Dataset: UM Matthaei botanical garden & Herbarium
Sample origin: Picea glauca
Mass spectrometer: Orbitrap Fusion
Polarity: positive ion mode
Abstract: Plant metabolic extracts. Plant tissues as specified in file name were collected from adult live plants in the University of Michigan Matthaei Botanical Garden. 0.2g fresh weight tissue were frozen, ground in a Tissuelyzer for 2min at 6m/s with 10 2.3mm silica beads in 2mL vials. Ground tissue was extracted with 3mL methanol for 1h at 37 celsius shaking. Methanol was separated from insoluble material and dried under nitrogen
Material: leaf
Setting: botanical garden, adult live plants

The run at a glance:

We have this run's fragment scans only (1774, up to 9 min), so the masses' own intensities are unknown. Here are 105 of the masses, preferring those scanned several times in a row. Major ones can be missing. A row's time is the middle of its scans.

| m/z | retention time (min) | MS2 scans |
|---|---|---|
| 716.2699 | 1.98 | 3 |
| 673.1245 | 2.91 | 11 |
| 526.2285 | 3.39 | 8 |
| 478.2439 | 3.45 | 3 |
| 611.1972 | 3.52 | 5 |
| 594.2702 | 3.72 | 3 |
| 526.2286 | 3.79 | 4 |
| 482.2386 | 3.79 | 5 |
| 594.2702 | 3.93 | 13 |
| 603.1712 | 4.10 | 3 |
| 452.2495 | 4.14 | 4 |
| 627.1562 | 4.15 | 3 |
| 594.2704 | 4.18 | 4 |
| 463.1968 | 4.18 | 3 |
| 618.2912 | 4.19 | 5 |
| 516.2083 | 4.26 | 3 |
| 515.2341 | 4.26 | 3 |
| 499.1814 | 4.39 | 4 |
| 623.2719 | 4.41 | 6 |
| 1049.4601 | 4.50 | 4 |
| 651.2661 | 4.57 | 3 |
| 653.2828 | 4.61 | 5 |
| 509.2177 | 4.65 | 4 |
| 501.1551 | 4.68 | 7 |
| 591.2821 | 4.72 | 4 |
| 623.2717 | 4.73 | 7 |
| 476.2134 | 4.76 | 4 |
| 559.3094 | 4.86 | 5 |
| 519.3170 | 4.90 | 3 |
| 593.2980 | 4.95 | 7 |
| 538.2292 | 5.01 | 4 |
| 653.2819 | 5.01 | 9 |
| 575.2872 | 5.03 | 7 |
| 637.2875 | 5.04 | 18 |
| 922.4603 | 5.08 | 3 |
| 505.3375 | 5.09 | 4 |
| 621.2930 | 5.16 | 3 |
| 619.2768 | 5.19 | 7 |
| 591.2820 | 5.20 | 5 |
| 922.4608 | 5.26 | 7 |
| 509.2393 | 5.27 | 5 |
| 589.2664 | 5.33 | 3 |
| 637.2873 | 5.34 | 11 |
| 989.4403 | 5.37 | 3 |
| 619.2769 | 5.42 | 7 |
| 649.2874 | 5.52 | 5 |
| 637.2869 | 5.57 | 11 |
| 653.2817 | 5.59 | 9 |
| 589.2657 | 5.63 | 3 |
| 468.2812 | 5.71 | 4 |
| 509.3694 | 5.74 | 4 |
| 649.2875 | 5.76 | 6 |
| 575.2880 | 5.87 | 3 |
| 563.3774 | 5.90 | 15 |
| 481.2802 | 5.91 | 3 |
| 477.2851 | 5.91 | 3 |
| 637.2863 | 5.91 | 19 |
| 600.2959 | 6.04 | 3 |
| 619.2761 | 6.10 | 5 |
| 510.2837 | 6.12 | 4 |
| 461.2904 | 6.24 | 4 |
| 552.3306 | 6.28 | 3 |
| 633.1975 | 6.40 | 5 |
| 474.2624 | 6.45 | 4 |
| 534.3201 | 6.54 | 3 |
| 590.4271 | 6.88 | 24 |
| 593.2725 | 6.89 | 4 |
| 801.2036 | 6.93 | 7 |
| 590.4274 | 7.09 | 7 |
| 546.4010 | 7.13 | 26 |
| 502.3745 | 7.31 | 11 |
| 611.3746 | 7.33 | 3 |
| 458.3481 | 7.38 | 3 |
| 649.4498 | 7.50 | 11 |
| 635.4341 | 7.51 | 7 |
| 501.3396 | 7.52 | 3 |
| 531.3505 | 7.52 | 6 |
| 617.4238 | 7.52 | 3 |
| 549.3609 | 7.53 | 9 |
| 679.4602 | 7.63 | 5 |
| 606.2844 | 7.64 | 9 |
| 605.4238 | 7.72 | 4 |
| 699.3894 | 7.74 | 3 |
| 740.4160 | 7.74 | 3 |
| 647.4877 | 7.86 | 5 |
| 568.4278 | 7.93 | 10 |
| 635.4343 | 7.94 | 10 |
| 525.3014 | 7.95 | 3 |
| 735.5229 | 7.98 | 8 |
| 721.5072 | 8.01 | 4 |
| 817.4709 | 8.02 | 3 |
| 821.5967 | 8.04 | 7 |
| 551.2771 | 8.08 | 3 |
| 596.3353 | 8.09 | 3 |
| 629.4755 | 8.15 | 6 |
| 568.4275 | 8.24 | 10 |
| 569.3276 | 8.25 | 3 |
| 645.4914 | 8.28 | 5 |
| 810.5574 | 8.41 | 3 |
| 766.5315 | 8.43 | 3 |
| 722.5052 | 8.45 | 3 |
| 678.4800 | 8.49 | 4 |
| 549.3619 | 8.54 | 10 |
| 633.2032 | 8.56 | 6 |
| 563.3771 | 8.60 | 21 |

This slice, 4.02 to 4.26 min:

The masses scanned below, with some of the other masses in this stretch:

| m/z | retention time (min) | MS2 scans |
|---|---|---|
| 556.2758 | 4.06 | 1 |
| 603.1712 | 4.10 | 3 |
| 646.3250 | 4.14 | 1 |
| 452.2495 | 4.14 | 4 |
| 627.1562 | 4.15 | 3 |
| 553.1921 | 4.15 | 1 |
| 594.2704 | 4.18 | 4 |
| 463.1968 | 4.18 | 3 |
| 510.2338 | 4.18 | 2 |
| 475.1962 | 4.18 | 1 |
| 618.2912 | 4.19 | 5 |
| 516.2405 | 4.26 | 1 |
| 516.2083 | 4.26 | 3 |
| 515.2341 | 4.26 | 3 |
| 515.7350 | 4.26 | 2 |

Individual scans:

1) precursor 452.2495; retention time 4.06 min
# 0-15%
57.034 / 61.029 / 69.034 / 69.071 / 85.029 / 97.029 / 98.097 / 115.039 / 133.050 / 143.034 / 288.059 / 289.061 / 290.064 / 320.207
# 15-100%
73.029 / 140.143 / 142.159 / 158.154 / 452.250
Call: Best ion formula, uncertain: C20H38NO10+.
Peaks: 57.034 C3H5O+ | 73.029 C3H5O2+ | 97.029 C5H5O2+ | 98.097 C6H12N+ | 115.039 C5H7O3+ | 133.050 C5H9O4+ | 140.143 C9H18N+ | 142.159 C9H20N+ | 143.034 C6H7O4+ | 158.154 C9H20NO+ | 320.207 C15H30NO6+ | 452.250 C20H38NO10+ (precursor)

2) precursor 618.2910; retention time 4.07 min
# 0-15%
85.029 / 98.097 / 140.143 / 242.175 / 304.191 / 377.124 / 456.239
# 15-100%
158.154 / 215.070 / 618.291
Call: Ranked ion formulas (unconfirmed): C32H44NO11+ 0.65. Under C32H44NO11+: fragment formulas: 377.124 C19H21O8+, 242.175 C13H24NO3+, 215.070 C13H11O3+, 158.154 C9H20NO+.

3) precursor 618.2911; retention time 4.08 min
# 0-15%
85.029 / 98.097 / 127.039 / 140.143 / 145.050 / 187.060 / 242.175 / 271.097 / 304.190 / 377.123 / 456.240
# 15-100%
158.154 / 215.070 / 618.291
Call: Ranked ion formulas (unconfirmed): C32H44NO11+ 0.63. Under C32H44NO11+: assigned product ions: 377.123 C19H21O8+, 304.190 C18H26NO3+, 242.175 C13H24NO3+, 215.070 C13H11O3+, 158.154 C9H20NO+.

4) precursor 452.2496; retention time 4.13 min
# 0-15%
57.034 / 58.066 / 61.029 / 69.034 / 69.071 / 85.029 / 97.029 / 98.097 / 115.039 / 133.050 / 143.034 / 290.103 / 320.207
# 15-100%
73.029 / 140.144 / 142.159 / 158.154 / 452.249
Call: Best ion formula, uncertain: C20H38NO10+.
Peaks: 57.034 C3H5O+ | 73.029 C3H5O2+ | 97.029 C5H5O2+ | 98.097 C6H12N+ | 115.039 C5H7O3+ | 140.144 C9H18N+ | 142.159 C9H20N+ | 143.034 C6H7O4+ | 158.154 C9H20NO+ | 320.207 C15H30NO6+ | 452.249 C20H38NO10+ (precursor)

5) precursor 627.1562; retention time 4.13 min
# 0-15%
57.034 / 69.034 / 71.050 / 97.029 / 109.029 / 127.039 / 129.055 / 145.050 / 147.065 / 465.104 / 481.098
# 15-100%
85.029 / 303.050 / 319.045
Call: Likely formula C27H30O17 ([M+H]+, ion C27H31O17+). Likely class: Flavonoids.
Peaks: 71.050 C4H7O+ | 85.029 C4H5O2+ | 127.039 C6H7O3+ | 129.055 C6H9O3+ | 303.050 C15H11O7+ | 319.045 C15H11O8+ | 481.098 C21H21O13+

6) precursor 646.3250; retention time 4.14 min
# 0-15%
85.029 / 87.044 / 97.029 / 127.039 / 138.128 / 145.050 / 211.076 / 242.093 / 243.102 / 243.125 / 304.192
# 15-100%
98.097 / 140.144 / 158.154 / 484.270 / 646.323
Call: Ranked ion formulas (unconfirmed): C34H48NO11+ 0.09. Precursor loses C6H10O5 to 484.270. Fragments with one fitting formula: 140.144 C9H18N+, 98.097 C6H12N+, 85.029 C4H5O2+.

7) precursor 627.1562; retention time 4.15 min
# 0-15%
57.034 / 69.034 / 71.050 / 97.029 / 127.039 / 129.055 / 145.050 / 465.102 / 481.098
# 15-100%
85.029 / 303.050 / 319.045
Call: Likely formula C27H30O17 ([M+H]+, ion C27H31O17+). Likely class: Flavonoids.
Peaks: 71.050 C4H7O+ | 85.029 C4H5O2+ | 129.055 C6H9O3+ | 303.050 C15H11O7+ | 319.045 C15H11O8+ | 481.098 C21H21O13+

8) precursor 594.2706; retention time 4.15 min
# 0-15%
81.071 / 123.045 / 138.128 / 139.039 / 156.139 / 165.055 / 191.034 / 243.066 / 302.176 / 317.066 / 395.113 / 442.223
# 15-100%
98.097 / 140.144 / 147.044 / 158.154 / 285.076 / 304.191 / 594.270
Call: Likely formula C33H39NO9 ([M+H]+, ion C33H40NO9+).
Peaks: 98.097 C6H12N+ | 138.128 C9H16N+ | 140.144 C9H18N+ | 147.044 C9H7O2+ | 158.154 C9H20NO+ | 191.034 C10H7O4+ | 285.076 C16H13O5+ | 304.191 C18H26NO3+ | 317.066 C16H13O7+ | 395.113 C22H19O7+ | 442.223 C25H32NO6+ | 594.270 C33H40NO9+ (precursor)

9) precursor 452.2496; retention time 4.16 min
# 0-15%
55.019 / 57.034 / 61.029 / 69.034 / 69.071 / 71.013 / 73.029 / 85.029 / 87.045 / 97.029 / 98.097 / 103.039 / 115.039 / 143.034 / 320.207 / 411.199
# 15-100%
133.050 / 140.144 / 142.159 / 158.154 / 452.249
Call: Best ion formula, uncertain: C20H38NO10+.
Peaks: 57.034 C3H5O+ | 73.029 C3H5O2+ | 85.029 C4H5O2+ | 97.029 C5H5O2+ | 98.097 C6H12N+ | 115.039 C5H7O3+ | 133.050 C5H9O4+ | 140.144 C9H18N+ | 142.159 C9H20N+ | 143.034 C6H7O4+ | 158.154 C9H20NO+ | 320.207 C15H30NO6+ | 452.249 C20H38NO10+ (precursor)

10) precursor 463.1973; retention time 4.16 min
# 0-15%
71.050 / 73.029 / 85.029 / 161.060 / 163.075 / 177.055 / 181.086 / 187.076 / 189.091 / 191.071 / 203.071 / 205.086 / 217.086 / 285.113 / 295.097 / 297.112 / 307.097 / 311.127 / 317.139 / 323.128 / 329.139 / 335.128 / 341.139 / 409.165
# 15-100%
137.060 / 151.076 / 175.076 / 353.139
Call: Best ion formula, uncertain: C24H31O9+.
Peaks: 71.050 C4H7O+ | 73.029 C3H5O2+ | 85.029 C4H5O2+ | 137.060 C8H9O2+ | 151.076 C9H11O2+ | 161.060 C10H9O2+ | 163.075 C10H11O2+ | 175.076 C11H11O2+ | 177.055 C10H9O3+ | 181.086 C10H13O3+ | 187.076 C12H11O2+ | 189.091 C12H13O2+ | 191.071 C11H11O3+ | 203.071 C12H11O3+ | 205.086 C12H13O3+ | 217.086 C13H13O3+ | 285.113 C17H17O4+ | 297.112 C18H17O4+ | 311.127 C19H19O4+ | 317.139 C18H21O5+ | 329.139 C19H21O5+ | 335.128 C21H19O4+ | 341.139 C20H21O5+ | 353.139 C21H21O5+ | 409.165 C24H25O6+

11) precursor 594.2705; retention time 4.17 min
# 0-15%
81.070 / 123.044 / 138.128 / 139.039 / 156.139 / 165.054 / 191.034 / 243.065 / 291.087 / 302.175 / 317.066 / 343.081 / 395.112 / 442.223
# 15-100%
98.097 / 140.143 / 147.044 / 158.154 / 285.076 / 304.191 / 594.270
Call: Likely formula C33H39NO9 ([M+H]+, ion C33H40NO9+).
Peaks: 98.097 C6H12N+ | 138.128 C9H16N+ | 140.143 C9H18N+ | 147.044 C9H7O2+ | 158.154 C9H20NO+ | 191.034 C10H7O4+ | 285.076 C16H13O5+ | 304.191 C18H26NO3+ | 317.066 C16H13O7+ | 395.112 C22H19O7+ | 442.223 C25H32NO6+ | 594.270 C33H40NO9+ (precursor)

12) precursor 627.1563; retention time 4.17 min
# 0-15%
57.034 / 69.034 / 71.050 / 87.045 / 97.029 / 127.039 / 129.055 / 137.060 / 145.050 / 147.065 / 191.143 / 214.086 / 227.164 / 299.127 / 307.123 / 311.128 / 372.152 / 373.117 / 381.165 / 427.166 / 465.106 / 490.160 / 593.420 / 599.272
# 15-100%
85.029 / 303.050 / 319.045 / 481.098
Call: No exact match. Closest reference: kaempferol-3-O-rutinoside, CC1OC(OCC2OC(Oc3c(-c4ccc(O)cc4)oc4cc(O)cc(O)c4c3=O)C(O)C(O)C2O)C(O)C(O)C1O ([M+H]+ 595.1657), shifted by +31.9898 (+O2). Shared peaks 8, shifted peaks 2. Ion C27H31O17+, neutral C27H30O17. The scaffold is a hypothesis.
Peaks: 57.034 C3H5O+ | 69.034 C4H5O+ | 71.050 C4H7O+ | 85.029 C4H5O2+ | 97.029 C5H5O2+ | 129.055 C6H9O3+ | 145.050 C6H9O4+ | 147.065 C6H11O4+ | 319.045 C15H11O8+ | 481.098 C21H21O13+

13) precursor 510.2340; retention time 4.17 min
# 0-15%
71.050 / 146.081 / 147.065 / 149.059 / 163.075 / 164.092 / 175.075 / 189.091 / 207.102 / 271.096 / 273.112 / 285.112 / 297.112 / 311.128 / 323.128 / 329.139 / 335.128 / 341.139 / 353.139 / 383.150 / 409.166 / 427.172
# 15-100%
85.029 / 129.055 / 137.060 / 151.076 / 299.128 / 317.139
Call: Level 3: C25H32O10 | [M+NH4]+ | Massonianoside B or isomer | COc1cc(C2Oc3c(O)cc(CCCO)cc3C2CO)ccc1OC1OC(C)C(O)C(O)C1O. (Phenylpropanoids and polyketides / 2-arylbenzofuran flavonoids).
Peaks: 71.050 C4H7O+ | 85.029 C4H5O2+ | 129.055 C6H9O3+ | 137.060 C8H9O2+ | 146.081 C6H12NO3+ | 147.065 C6H11O4+ | 149.059 C9H9O2+ | 151.076 C9H11O2+ | 163.075 C10H11O2+ | 164.092 C6H14NO4+ | 175.075 C11H11O2+ | 189.091 C12H13O2+ | 271.096 C16H15O4+ | 273.112 C16H17O4+ | 285.112 C17H17O4+ | 299.128 C18H19O4+ | 317.139 C18H21O5+

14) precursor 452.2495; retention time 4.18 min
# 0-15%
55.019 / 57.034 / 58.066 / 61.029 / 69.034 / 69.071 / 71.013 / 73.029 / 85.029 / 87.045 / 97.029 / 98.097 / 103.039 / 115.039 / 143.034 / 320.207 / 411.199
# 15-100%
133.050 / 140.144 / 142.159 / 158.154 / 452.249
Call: Best ion formula, uncertain: C20H38NO10+.
Peaks: 57.034 C3H5O+ | 73.029 C3H5O2+ | 85.029 C4H5O2+ | 97.029 C5H5O2+ | 98.097 C6H12N+ | 115.039 C5H7O3+ | 133.050 C5H9O4+ | 140.144 C9H18N+ | 142.159 C9H20N+ | 143.034 C6H7O4+ | 158.154 C9H20NO+ | 320.207 C15H30NO6+ | 452.249 C20H38NO10+ (precursor)

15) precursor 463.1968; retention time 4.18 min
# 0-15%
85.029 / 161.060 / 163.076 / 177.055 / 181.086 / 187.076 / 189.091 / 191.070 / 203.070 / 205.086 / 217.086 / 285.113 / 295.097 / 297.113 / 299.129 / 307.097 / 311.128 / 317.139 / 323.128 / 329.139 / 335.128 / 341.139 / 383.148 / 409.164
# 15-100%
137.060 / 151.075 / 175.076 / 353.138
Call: Best ion formula, uncertain: C24H31O9+.
Peaks: 85.029 C4H5O2+ | 137.060 C8H9O2+ | 151.075 C9H11O2+ | 161.060 C10H9O2+ | 163.076 C10H11O2+ | 175.076 C11H11O2+ | 177.055 C10H9O3+ | 181.086 C10H13O3+ | 187.076 C12H11O2+ | 189.091 C12H13O2+ | 191.070 C11H11O3+ | 203.070 C12H11O3+ | 205.086 C12H13O3+ | 217.086 C13H13O3+ | 285.113 C17H17O4+ | 297.113 C18H17O4+ | 299.129 C18H19O4+ | 311.128 C19H19O4+ | 317.139 C18H21O5+ | 329.139 C19H21O5+ | 335.128 C21H19O4+ | 341.139 C20H21O5+ | 353.138 C21H21O5+ | 383.148 C22H23O6+ | 409.164 C24H25O6+

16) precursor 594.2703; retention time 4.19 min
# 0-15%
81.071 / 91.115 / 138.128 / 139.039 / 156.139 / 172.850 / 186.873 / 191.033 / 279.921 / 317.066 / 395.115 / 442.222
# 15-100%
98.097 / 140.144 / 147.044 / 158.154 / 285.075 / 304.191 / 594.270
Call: Likely formula C33H39NO9 ([M+H]+, ion C33H40NO9+).
Peaks: 98.097 C6H12N+ | 138.128 C9H16N+ | 140.144 C9H18N+ | 147.044 C9H7O2+ | 158.154 C9H20NO+ | 191.033 C10H7O4+ | 285.075 C16H13O5+ | 304.191 C18H26NO3+ | 317.066 C16H13O7+ | 395.115 C22H19O7+ | 442.222 C25H32NO6+ | 594.270 C33H40NO9+ (precursor)

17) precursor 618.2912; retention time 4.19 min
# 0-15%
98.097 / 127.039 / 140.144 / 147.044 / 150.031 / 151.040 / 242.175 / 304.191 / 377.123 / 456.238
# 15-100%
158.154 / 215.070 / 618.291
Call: Ranked ion formulas (unconfirmed): C32H44NO11+ 0.64. Under C32H44NO11+: peaks explained: 377.123 C19H21O8+, 304.191 C18H26NO3+, 242.175 C13H24NO3+, 215.070 C13H11O3+, 158.154 C9H20NO+.

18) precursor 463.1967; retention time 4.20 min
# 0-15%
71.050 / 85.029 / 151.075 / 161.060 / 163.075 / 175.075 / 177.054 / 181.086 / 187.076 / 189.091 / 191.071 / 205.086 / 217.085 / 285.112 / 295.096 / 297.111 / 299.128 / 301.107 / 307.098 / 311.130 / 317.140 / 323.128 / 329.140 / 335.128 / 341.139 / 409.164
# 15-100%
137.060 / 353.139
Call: Best ion formula, uncertain: C24H31O9+.
Peaks: 71.050 C4H7O+ | 85.029 C4H5O2+ | 137.060 C8H9O2+ | 151.075 C9H11O2+ | 161.060 C10H9O2+ | 163.075 C10H11O2+ | 175.075 C11H11O2+ | 177.054 C10H9O3+ | 181.086 C10H13O3+ | 187.076 C12H11O2+ | 189.091 C12H13O2+ | 191.071 C11H11O3+ | 205.086 C12H13O3+ | 285.112 C17H17O4+ | 297.111 C18H17O4+ | 299.128 C18H19O4+ | 301.107 C17H17O5+ | 317.140 C18H21O5+ | 329.140 C19H21O5+ | 335.128 C21H19O4+ | 341.139 C20H21O5+ | 353.139 C21H21O5+ | 409.164 C24H25O6+

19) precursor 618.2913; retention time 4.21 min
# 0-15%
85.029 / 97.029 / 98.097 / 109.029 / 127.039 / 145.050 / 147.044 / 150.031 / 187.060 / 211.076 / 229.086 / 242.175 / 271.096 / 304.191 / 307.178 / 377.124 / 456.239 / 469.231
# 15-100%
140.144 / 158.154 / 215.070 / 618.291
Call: Ranked ion formulas (unconfirmed): C32H44NO11+ 0.56. Under C32H44NO11+: fragments: 456.239 C26H34NO6+, 377.124 C19H21O8+, 304.191 C18H26NO3+, 271.096 C16H15O4+, 242.175 C13H24NO3+, 229.086 C14H13O3+, 215.070 C13H11O3+, 158.154 C9H20NO+.

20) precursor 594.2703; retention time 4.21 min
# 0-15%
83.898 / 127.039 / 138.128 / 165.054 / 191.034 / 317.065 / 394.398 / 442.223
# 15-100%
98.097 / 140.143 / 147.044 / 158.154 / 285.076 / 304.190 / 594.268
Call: Likely formula C33H39NO9 ([M+H]+, ion C33H40NO9+).
Peaks: 98.097 C6H12N+ | 127.039 C6H7O3+ | 138.128 C9H16N+ | 140.143 C9H18N+ | 147.044 C9H7O2+ | 158.154 C9H20NO+ | 165.054 C9H9O3+ | 191.034 C10H7O4+ | 285.076 C16H13O5+ | 304.190 C18H26NO3+ | 317.065 C16H13O7+ | 442.223 C25H32NO6+ | 594.268 C33H40NO9+ (precursor)

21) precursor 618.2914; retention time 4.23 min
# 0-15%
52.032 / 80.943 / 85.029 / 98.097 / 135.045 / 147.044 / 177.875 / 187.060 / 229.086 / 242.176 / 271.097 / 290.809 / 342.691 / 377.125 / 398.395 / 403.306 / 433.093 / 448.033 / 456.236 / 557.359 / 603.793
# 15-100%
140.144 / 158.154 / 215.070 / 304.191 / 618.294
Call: Ranked ion formulas (unconfirmed): C32H44NO11+ 0.55. Under C32H44NO11+: peaks explained: 377.125 C19H21O8+, 304.191 C18H26NO3+, 242.176 C13H24NO3+, 215.070 C13H11O3+, 158.154 C9H20NO+, 147.044 C9H7O2+.

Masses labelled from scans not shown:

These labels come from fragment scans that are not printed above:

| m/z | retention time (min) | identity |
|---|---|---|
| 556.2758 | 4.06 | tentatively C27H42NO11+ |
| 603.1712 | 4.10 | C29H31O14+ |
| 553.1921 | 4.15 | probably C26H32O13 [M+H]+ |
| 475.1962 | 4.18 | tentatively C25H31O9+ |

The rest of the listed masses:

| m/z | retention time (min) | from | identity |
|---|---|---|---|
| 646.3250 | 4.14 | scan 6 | unknown |
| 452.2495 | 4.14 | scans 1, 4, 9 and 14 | tentatively C20H38NO10+ |
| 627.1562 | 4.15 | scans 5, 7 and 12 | probably C27H30O17 [M+H]+ |
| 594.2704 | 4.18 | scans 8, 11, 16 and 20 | probably C33H39NO9 [M+H]+ |
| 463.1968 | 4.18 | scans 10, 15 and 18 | tentatively C24H31O9+ |
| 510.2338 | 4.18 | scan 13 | tentatively Massonianoside B or an isomer, C25H32O10 [M+NH4]+ |
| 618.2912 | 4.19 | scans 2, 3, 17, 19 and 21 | unknown |
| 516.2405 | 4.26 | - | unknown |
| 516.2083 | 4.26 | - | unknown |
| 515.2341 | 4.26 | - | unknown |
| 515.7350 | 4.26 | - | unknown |